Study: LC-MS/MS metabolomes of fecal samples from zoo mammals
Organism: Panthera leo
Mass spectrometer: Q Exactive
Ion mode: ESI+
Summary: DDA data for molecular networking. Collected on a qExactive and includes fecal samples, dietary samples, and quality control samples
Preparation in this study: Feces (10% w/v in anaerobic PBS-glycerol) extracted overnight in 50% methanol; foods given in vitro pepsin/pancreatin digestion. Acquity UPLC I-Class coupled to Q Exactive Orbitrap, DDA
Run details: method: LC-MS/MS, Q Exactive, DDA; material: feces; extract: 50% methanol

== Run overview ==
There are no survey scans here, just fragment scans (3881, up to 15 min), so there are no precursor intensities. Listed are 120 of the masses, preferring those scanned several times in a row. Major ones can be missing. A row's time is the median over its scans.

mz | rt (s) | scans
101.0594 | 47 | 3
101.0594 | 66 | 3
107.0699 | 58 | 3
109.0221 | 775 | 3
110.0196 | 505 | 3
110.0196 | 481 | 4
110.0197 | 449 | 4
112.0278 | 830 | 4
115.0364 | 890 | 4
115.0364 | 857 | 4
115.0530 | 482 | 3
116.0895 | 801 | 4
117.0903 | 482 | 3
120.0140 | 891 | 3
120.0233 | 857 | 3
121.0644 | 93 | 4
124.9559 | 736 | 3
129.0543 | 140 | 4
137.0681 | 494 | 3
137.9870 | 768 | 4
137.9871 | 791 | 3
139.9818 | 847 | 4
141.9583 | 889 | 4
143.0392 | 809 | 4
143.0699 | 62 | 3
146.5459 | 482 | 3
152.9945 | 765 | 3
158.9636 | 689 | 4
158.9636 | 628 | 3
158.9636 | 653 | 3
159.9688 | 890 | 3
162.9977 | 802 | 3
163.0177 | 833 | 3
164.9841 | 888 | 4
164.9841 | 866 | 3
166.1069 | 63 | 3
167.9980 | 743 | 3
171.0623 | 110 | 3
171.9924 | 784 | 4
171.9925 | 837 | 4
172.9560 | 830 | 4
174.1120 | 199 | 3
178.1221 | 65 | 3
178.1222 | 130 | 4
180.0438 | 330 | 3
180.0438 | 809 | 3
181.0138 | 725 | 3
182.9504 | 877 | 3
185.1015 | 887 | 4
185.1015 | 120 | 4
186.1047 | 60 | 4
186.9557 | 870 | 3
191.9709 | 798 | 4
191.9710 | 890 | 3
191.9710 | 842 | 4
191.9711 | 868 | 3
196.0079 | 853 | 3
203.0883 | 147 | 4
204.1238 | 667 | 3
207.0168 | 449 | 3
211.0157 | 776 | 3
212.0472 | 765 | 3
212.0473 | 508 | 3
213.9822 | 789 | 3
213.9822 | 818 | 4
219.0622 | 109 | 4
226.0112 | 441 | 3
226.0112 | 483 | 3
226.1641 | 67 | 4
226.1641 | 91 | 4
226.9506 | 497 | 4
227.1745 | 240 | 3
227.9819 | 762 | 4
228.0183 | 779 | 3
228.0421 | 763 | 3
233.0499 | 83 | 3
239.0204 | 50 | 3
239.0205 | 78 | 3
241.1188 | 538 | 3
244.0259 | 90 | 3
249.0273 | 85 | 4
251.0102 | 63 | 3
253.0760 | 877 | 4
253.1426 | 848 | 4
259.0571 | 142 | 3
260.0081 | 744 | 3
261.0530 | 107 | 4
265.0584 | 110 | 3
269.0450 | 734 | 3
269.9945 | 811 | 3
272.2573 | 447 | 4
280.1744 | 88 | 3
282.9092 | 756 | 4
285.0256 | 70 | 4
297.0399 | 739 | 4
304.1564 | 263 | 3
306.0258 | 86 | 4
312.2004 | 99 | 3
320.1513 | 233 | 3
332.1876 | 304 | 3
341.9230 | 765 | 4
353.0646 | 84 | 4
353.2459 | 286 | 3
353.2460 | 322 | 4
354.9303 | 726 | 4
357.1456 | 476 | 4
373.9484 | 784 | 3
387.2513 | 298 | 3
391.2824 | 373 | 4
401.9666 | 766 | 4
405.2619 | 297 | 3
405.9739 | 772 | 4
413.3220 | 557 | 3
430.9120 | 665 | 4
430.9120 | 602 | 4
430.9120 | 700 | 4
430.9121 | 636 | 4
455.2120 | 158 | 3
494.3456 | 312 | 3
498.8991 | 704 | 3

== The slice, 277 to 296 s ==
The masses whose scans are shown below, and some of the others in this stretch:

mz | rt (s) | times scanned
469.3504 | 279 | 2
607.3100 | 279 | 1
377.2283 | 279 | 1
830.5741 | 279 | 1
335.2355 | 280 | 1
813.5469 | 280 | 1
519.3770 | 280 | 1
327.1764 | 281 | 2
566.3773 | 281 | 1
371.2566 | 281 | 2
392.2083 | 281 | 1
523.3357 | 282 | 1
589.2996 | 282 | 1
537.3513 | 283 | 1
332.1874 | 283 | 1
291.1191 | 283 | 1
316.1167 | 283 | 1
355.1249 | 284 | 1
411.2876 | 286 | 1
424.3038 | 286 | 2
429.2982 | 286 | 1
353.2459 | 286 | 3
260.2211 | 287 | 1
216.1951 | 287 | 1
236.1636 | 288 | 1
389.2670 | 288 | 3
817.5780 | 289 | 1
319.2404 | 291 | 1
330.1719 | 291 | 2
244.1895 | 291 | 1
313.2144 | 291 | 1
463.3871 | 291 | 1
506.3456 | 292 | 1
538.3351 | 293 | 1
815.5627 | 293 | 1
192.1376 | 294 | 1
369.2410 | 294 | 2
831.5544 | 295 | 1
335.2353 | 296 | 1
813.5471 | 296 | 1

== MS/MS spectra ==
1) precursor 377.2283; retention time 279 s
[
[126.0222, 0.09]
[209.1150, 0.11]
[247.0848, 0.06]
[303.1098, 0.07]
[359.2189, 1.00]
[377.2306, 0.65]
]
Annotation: Likely formula C20H34O5 ([M+Na]+, ion C20H34NaO5+).
Candidates for C20H34O5 [M+Na]+, with the chance of each: alprostadil, CCCCCC(O)C=CC1C(O)CC(=O)C1CCCCCCC(=O)O 14% | 13,14-dihydro-15-keto Prostaglandin E1, CCCCCC(=O)CCC1C(O)CC(=O)C1CCCCCCC(=O)O 6% | not listed 80%
Fragment ions: 377.2306 = C20H34NaO5+ (precursor) | 359.2189 = C20H32NaO4+ | 209.1150 = C10H18NaO3+

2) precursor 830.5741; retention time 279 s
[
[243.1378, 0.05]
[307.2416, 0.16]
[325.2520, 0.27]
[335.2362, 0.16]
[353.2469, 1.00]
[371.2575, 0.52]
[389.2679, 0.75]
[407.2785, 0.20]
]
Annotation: [2M+NH4]+ of C24H38O5; best candidate, uncertain: 3-alpha-7-beta-12-keto, CC(CCC(=O)O)C1CCC2C3C(O)CC4CC(O)CCC4(C)C3CC(=O)C12C. Likely class: Steroids and steroid derivatives. Another ion of the same compound would help confirm this.
Fragment ions: 407.2785 = C24H39O5+ | 389.2679 = C24H37O4+ | 371.2575 = C24H35O3+ | 353.2469 = C24H33O2+ | 335.2362 = C24H31O+ | 325.2520 = C23H33O+ | 307.2416 = C23H31+ | 243.1378 = C16H19O2+

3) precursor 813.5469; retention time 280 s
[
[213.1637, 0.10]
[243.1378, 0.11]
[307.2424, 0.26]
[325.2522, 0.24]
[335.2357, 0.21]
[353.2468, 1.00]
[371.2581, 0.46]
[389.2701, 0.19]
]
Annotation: Appears at about the same time as scan 2, and the two masses fit one molecule, C24H38O5, as [2M+NH4]+ there and [2M+H]+ here. The ion is then C48H77O10+.
Fragment ions: 371.2581 = C24H35O3+ | 353.2468 = C24H33O2+ | 335.2357 = C24H31O+ | 325.2522 = C23H33O+ | 307.2424 = C23H31+ | 243.1378 = C16H19O2+ | 213.1637 = C16H21+

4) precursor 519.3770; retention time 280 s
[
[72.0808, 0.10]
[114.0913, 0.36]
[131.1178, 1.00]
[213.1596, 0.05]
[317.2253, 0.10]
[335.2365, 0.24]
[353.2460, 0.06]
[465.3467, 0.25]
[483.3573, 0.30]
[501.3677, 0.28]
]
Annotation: Ion formula C30H51N2O5+; adduct and structure open. Likely class: Steroids and steroid derivatives.
Fragment ions: 501.3677 = C30H49N2O4+ | 483.3573 = C30H47N2O3+ | 465.3467 = C30H45N2O2+ | 213.1596 = C11H21N2O2+ | 131.1178 = C6H15N2O+ | 114.0913 = C6H12NO+ | 72.0808 = C4H10N+

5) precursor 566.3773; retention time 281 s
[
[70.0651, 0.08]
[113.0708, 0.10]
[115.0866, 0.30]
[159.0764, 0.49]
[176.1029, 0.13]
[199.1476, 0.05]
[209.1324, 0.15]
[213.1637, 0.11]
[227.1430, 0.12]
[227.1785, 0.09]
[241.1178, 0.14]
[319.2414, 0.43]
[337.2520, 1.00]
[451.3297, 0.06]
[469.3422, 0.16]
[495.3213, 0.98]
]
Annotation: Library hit: Citrulline-CA; C30H51N3O7; [M+H]+; CC(CCC(=O)NC(CCCNC(N)=O)C(=O)O)C1CCC2C3C(O)CC4CC(O)CCC4(C)C3CC(O)C12C.
Fragment ions: 495.3213 = C30H43N2O4+ | 469.3422 = C29H45N2O3+ | 241.1178 = C11H17N2O4+ | 227.1785 = C17H23+ | 227.1430 = C16H19O+ | 213.1637 = C16H21+ | 209.1324 = C16H17+ | 199.1476 = C15H19+ | 176.1029 = C6H14N3O3+ | 159.0764 = C6H11N2O3+ | 115.0866 = C5H11N2O+ | 113.0708 = C5H9N2O+

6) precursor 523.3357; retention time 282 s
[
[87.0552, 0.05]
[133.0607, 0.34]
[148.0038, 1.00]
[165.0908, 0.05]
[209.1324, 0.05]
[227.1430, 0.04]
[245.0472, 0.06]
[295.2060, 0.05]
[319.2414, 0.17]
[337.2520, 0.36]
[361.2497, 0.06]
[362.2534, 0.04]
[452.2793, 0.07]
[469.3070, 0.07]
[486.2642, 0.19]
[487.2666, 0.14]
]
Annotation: Likely Asn-CA, CC(CCC(=O)NC(CC(N)=O)C(=O)O)C1CCC2C3C(O)CC4CC(O)CCC4(C)C3CC(O)C12C or a close isomer (C28H46N2O7, [M+H]+). Likely class: Steroids and steroid derivatives.
Candidates for C28H46N2O7 [M+H]+, with the chance of each: Asn-CA, CC(CCC(=O)NC(CC(N)=O)C(=O)O)C1CCC2C3C(O)CC4CC(O)CCC4(C)C3CC(O)C12C 24% | not listed 76%
Fragment ions: 469.3070 = C28H41N2O4+ | 452.2793 = C28H38NO4+ | 362.2534 = C18H36NO6+ | 227.1430 = C16H19O+ | 209.1324 = C16H17+ | 165.0908 = C10H13O2+ | 133.0607 = C4H9N2O3+ | 87.0552 = C3H7N2O+

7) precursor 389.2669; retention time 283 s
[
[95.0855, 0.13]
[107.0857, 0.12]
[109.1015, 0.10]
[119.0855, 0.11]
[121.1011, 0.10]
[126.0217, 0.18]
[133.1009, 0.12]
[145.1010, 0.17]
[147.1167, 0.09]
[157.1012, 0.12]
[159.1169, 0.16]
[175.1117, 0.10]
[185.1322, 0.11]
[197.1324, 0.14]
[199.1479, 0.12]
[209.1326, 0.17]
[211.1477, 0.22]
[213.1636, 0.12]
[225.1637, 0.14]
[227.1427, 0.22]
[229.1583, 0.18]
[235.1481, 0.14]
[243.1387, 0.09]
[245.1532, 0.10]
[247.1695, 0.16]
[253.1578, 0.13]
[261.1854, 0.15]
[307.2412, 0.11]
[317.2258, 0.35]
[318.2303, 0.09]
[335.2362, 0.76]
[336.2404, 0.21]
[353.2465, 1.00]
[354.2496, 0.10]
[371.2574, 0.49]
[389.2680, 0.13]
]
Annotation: Ion formula C24H37O4+; adduct and structure open. Likely class: Steroids and steroid derivatives.
Fragment ions: 389.2680 = C24H37O4+ (precursor) | 371.2574 = C24H35O3+ | 353.2465 = C24H33O2+ | 335.2362 = C24H31O+ | 317.2258 = C24H29+ | 307.2412 = C23H31+ | 261.1854 = C17H25O2+ | 247.1695 = C16H23O2+ | 245.1532 = C16H21O2+ | 243.1387 = C16H19O2+ | 229.1583 = C16H21O+ | 227.1427 = C16H19O+ | 225.1637 = C17H21+ | 213.1636 = C16H21+ | 211.1477 = C16H19+ | 209.1326 = C16H17+ | 199.1479 = C15H19+ | 197.1324 = C15H17+ | 185.1322 = C14H17+ | 175.1117 = C12H15O+ | 159.1169 = C12H15+ | 157.1012 = C12H13+ | 147.1167 = C11H15+ | 145.1010 = C11H13+ | 133.1009 = C10H13+ | 121.1011 = C9H13+ | 119.0855 = C9H11+ | 109.1015 = C8H13+ | 107.0857 = C8H11+ | 95.0855 = C7H11+

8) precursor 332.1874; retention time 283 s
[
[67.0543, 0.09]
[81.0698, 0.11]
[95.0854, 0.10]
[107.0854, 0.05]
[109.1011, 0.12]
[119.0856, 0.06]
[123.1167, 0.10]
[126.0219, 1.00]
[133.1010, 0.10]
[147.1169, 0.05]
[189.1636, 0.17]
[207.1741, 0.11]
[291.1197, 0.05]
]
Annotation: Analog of FA 18:2 amide of taurine; mass difference -56.0626, -C4H8. Likely C16H29NO4S, observed as [M+H]+. Most simply C4H8 fewer (shorter chain), position undetermined. Treat the relationship as a lead only.
Fragment ions: 207.1741 = C14H23O+ | 189.1636 = C14H21+ | 147.1169 = C11H15+ | 133.1010 = C10H13+ | 126.0219 = C2H8NO3S+ | 123.1167 = C9H15+ | 119.0856 = C9H11+ | 109.1011 = C8H13+ | 107.0854 = C8H11+ | 95.0854 = C7H11+ | 81.0698 = C6H9+ | 67.0543 = C5H7+

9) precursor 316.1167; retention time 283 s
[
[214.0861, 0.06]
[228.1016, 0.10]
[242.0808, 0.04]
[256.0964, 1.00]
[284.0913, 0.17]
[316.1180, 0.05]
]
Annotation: Ion formula C17H18NO5+; adduct and structure open.
Fragment ions: 316.1180 = C17H18NO5+ (precursor) | 284.0913 = C16H14NO4+ | 256.0964 = C15H14NO3+ | 242.0808 = C14H12NO3+ | 228.1016 = C14H14NO2+ | 214.0861 = C13H12NO2+

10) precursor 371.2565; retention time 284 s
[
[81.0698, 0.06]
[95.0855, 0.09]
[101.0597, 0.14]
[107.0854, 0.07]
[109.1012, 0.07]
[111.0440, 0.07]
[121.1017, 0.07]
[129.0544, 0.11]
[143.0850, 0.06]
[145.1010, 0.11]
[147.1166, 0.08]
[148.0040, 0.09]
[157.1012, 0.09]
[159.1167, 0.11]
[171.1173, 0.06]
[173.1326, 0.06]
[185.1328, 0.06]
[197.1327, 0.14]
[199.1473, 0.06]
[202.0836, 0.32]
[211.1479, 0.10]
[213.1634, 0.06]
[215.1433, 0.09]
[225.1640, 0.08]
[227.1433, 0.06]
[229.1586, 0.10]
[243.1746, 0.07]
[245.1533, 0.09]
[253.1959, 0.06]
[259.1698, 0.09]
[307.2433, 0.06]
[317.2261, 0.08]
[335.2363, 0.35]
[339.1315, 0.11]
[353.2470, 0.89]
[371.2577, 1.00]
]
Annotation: Ion formula C24H35O3+; adduct and structure open. Likely class: Steroids and steroid derivatives.
Fragment ions: 371.2577 = C24H35O3+ (precursor) | 353.2470 = C24H33O2+ | 335.2363 = C24H31O+ | 317.2261 = C24H29+ | 259.1698 = C17H23O2+ | 245.1533 = C16H21O2+ | 243.1746 = C17H23O+ | 229.1586 = C16H21O+ | 227.1433 = C16H19O+ | 225.1640 = C17H21+ | 215.1433 = C15H19O+ | 213.1634 = C16H21+ | 211.1479 = C16H19+ | 199.1473 = C15H19+ | 197.1327 = C15H17+ | 185.1328 = C14H17+ | 173.1326 = C13H17+ | 171.1173 = C13H15+ | 159.1167 = C12H15+ | 157.1012 = C12H13+ | 147.1166 = C11H15+ | 145.1010 = C11H13+ | 143.0850 = C11H11+ | 129.0544 = C6H9O3+ | 121.1017 = C9H13+ | 111.0440 = C6H7O2+ | 109.1012 = C8H13+ | 107.0854 = C8H11+ | 101.0597 = C5H9O2+ | 95.0855 = C7H11+ | 81.0698 = C6H9+

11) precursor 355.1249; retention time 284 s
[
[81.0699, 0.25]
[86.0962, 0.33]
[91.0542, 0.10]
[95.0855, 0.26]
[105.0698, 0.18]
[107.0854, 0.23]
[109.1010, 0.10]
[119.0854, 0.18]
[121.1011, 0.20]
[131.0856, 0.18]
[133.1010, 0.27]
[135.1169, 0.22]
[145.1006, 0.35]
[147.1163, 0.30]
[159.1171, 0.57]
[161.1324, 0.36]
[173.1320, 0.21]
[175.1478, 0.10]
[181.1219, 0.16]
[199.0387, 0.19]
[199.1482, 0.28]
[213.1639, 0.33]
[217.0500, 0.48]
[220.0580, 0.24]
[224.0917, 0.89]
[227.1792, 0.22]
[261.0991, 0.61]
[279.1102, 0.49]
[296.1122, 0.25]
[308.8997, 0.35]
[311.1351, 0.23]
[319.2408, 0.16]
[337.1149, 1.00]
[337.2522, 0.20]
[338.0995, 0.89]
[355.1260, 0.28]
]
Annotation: Tentative composition C17H20N2NaO5+.
Fragment ions: 355.1260 = C17H20N2NaO5+ (precursor) | 338.0995 = C17H17NNaO5+ | 337.1149 = C17H18N2NaO4+ | 296.1122 = C15H17N2NaO3+• | 279.1102 = C15H16N2NaO2+ | 261.0991 = C15H14N2NaO+ | 224.0917 = C11H14NO4+ | 220.0580 = C9H11NNaO4+ | 217.0500 = C12H9O4+ | 199.1482 = C15H19+ | 199.0387 = C12H7O3+ | 181.1219 = C11H17O2+ | 175.1478 = C13H19+ | 173.1320 = C13H17+ | 161.1324 = C12H17+ | 159.1171 = C12H15+ | 147.1163 = C11H15+ | 145.1006 = C11H13+ | 135.1169 = C10H15+ | 133.1010 = C10H13+ | 131.0856 = C10H11+ | 121.1011 = C9H13+ | 119.0854 = C9H11+ | 109.1010 = C8H13+ | 107.0854 = C8H11+ | 105.0698 = C8H9+ | 95.0855 = C7H11+ | 91.0542 = C7H7+ | 86.0962 = C5H12N+ | 81.0699 = C6H9+

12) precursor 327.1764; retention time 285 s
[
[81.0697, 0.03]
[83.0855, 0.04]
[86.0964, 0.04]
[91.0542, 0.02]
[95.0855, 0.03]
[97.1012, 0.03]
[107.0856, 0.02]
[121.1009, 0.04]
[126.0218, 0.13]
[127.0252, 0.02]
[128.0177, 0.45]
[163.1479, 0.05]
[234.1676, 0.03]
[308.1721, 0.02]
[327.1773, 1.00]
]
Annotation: Tentative composition C15H28NaO6+. Another ion of the same compound would help confirm this.

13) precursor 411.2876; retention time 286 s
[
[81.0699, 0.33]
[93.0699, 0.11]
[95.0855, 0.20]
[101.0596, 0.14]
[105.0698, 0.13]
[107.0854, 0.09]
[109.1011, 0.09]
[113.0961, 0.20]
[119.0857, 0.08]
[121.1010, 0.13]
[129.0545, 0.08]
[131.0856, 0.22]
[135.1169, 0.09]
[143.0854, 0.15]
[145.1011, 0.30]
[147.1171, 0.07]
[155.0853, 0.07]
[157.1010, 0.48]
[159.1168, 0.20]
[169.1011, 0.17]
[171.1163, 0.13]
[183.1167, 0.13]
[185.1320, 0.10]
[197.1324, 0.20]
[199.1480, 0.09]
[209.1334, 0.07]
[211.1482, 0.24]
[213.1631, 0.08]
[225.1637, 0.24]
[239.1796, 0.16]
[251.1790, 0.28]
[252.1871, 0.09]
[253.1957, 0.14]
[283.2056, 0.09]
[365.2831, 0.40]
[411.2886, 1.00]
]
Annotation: Ion formula C27H39O3+; adduct and structure open. Likely class: Steroids and steroid derivatives.
Fragment ions: 411.2886 = C27H39O3+ (precursor) | 365.2831 = C26H37O+ | 283.2056 = C20H27O+ | 253.1957 = C19H25+ | 252.1871 = C19H24+• | 251.1790 = C19H23+ | 239.1796 = C18H23+ | 225.1637 = C17H21+ | 213.1631 = C16H21+ | 211.1482 = C16H19+ | 199.1480 = C15H19+ | 197.1324 = C15H17+ | 185.1320 = C14H17+ | 183.1167 = C14H15+ | 171.1163 = C13H15+ | 169.1011 = C13H13+ | 159.1168 = C12H15+ | 157.1010 = C12H13+ | 155.0853 = C12H11+ | 147.1171 = C11H15+ | 145.1011 = C11H13+ | 143.0854 = C11H11+ | 135.1169 = C10H15+ | 131.0856 = C10H11+ | 129.0545 = C6H9O3+ | 121.1010 = C9H13+ | 119.0857 = C9H11+ | 113.0961 = C7H13O+ | 109.1011 = C8H13+ | 107.0854 = C8H11+ | 105.0698 = C8H9+ | 101.0596 = C5H9O2+ | 95.0855 = C7H11+ | 93.0699 = C7H9+ | 81.0699 = C6H9+

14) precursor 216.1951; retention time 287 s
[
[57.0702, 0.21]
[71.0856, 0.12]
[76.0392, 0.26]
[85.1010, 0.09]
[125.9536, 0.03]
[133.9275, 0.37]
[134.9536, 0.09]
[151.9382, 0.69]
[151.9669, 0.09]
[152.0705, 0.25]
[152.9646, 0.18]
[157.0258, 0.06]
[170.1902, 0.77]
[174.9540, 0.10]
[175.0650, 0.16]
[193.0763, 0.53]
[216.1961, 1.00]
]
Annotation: Likely formula C12H25NO2 ([M+H]+, ion C12H26NO2+).

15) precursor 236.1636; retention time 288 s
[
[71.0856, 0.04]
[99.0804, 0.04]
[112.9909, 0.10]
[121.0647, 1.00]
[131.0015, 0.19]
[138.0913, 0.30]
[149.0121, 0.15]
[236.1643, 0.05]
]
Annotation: Likely formula C14H21NO2 ([M+H]+, ion C14H22NO2+). Likely class: Phenols.
Fragment ions: 236.1643 = C14H22NO2+ (precursor) | 138.0913 = C8H12NO+ | 121.0647 = C8H9O+ | 99.0804 = C6H11O+ | 71.0856 = C5H11+

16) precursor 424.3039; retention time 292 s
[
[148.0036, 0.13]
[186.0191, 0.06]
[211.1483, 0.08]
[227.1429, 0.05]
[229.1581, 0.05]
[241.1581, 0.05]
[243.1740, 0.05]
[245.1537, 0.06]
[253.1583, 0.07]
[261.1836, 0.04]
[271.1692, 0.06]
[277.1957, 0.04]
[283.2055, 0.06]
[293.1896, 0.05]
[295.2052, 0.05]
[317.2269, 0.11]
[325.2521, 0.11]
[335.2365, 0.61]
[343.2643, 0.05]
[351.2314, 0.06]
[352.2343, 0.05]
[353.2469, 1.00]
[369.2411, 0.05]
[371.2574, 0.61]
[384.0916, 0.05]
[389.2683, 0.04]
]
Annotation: Likely 3-Dehydrocholic acid, CC(CCC(=O)O)C1CCC2C3C(O)CC4CC(=O)CCC4(C)C3CC(O)C12C or a close isomer (C24H38O5, [M+NH4]+). Likely class: Steroids and steroid derivatives.
Candidates for C24H38O5 [M+NH4]+, with the chance of each: 3-Dehydrocholic acid, CC(CCC(=O)O)C1CCC2C3C(O)CC4CC(=O)CCC4(C)C3CC(O)C12C 32% | not listed 68%
Fragment ions: 389.2683 = C24H37O4+ | 371.2574 = C24H35O3+ | 353.2469 = C24H33O2+ | 335.2365 = C24H31O+ | 325.2521 = C23H33O+ | 295.2052 = C21H27O+ | 293.1896 = C21H25O+ | 277.1957 = C21H25+ | 229.1581 = C16H21O+ | 227.1429 = C16H19O+ | 211.1483 = C16H19+

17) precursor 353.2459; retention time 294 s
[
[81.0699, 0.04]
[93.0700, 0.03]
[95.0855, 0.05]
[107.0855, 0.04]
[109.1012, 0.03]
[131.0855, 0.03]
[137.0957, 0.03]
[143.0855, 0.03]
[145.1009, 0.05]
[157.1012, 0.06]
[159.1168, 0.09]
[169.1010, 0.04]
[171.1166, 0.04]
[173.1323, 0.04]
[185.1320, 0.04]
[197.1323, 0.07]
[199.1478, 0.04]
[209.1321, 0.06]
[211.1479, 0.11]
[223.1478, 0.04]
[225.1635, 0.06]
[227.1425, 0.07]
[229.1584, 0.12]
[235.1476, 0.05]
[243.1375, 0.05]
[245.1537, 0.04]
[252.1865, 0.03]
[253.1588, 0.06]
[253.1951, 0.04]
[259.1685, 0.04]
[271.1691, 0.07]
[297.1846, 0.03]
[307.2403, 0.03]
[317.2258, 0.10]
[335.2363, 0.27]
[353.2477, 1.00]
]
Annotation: Ion formula C24H33O2+; adduct and structure open. Likely class: Steroids and steroid derivatives. Possibly formed in the source.
Fragment ions: 353.2477 = C24H33O2+ (precursor) | 335.2363 = C24H31O+ | 317.2258 = C24H29+ | 297.1846 = C20H25O2+ | 271.1691 = C18H23O2+ | 259.1685 = C17H23O2+ | 253.1951 = C19H25+ | 253.1588 = C18H21O+ | 252.1865 = C19H24+• | 245.1537 = C16H21O2+ | 243.1375 = C16H19O2+ | 235.1476 = C18H19+ | 229.1584 = C16H21O+ | 227.1425 = C16H19O+ | 225.1635 = C17H21+ | 223.1478 = C17H19+ | 211.1479 = C16H19+ | 209.1321 = C16H17+ | 199.1478 = C15H19+ | 197.1323 = C15H17+ | 185.1320 = C14H17+ | 173.1323 = C13H17+ | 171.1166 = C13H15+ | 169.1010 = C13H13+ | 159.1168 = C12H15+ | 157.1012 = C12H13+ | 145.1009 = C11H13+ | 143.0855 = C11H11+ | 137.0957 = C9H13O+ | 131.0855 = C10H11+ | 109.1012 = C8H13+ | 107.0855 = C8H11+ | 95.0855 = C7H11+ | 93.0700 = C7H9+ | 81.0699 = C6H9+

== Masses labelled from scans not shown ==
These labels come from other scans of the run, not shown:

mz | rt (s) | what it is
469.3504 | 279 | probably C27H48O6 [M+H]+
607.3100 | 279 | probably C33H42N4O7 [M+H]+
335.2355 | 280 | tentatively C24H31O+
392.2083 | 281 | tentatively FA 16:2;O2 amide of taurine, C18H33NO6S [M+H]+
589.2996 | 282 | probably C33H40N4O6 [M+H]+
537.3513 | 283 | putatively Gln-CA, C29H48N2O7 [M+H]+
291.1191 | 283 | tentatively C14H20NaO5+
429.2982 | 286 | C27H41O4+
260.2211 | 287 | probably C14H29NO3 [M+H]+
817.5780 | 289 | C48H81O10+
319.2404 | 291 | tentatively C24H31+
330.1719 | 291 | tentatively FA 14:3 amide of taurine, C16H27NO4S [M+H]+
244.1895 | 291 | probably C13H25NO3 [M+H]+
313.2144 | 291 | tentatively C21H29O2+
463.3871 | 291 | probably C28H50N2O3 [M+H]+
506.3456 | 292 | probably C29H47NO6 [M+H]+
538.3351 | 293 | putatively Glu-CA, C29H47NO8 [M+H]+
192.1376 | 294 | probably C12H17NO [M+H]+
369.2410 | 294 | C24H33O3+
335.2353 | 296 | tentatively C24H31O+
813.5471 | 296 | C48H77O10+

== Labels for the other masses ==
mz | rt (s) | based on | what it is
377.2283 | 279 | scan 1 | probably C20H34O5 [M+Na]+
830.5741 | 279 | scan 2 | tentatively 3-alpha-7-beta-12-keto, C24H38O5 [2M+NH4]+
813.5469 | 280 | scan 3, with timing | probably [2M+H]+ of the molecule that gives 830.5741 (tentatively 3-alpha-7-beta-12-keto)
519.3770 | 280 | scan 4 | C30H51N2O5+
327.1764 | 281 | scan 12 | tentatively C15H28NaO6+
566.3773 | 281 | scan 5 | putatively Citrulline-CA, C30H51N3O7 [M+H]+
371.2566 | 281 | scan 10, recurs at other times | C24H35O3+ (perhaps background, or a peak's tail)
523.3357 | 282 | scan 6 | likely Asn-CA or an isomer, C28H46N2O7 [M+H]+
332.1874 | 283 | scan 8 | probably C16H29NO4S [M+H]+
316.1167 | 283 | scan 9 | C17H18NO5+
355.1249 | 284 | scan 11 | tentatively C17H20N2NaO5+
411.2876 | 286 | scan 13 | C27H39O3+
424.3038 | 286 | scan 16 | likely 3-Dehydrocholic acid or an isomer, C24H38O5 [M+NH4]+
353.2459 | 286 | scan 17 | C24H33O2+
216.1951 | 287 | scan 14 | probably C12H25NO2 [M+H]+
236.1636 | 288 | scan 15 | probably C14H21NO2 [M+H]+
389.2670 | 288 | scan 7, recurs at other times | C24H37O4+ (perhaps background, or a peak's tail)
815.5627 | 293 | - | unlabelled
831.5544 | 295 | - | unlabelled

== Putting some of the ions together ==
- At 279 s, 2 masses probably come from one molecule, tentatively 3-alpha-7-beta-12-keto (C24H38O5): 830.5741 [2M+NH4]+ and 813.5469 [2M+H]+.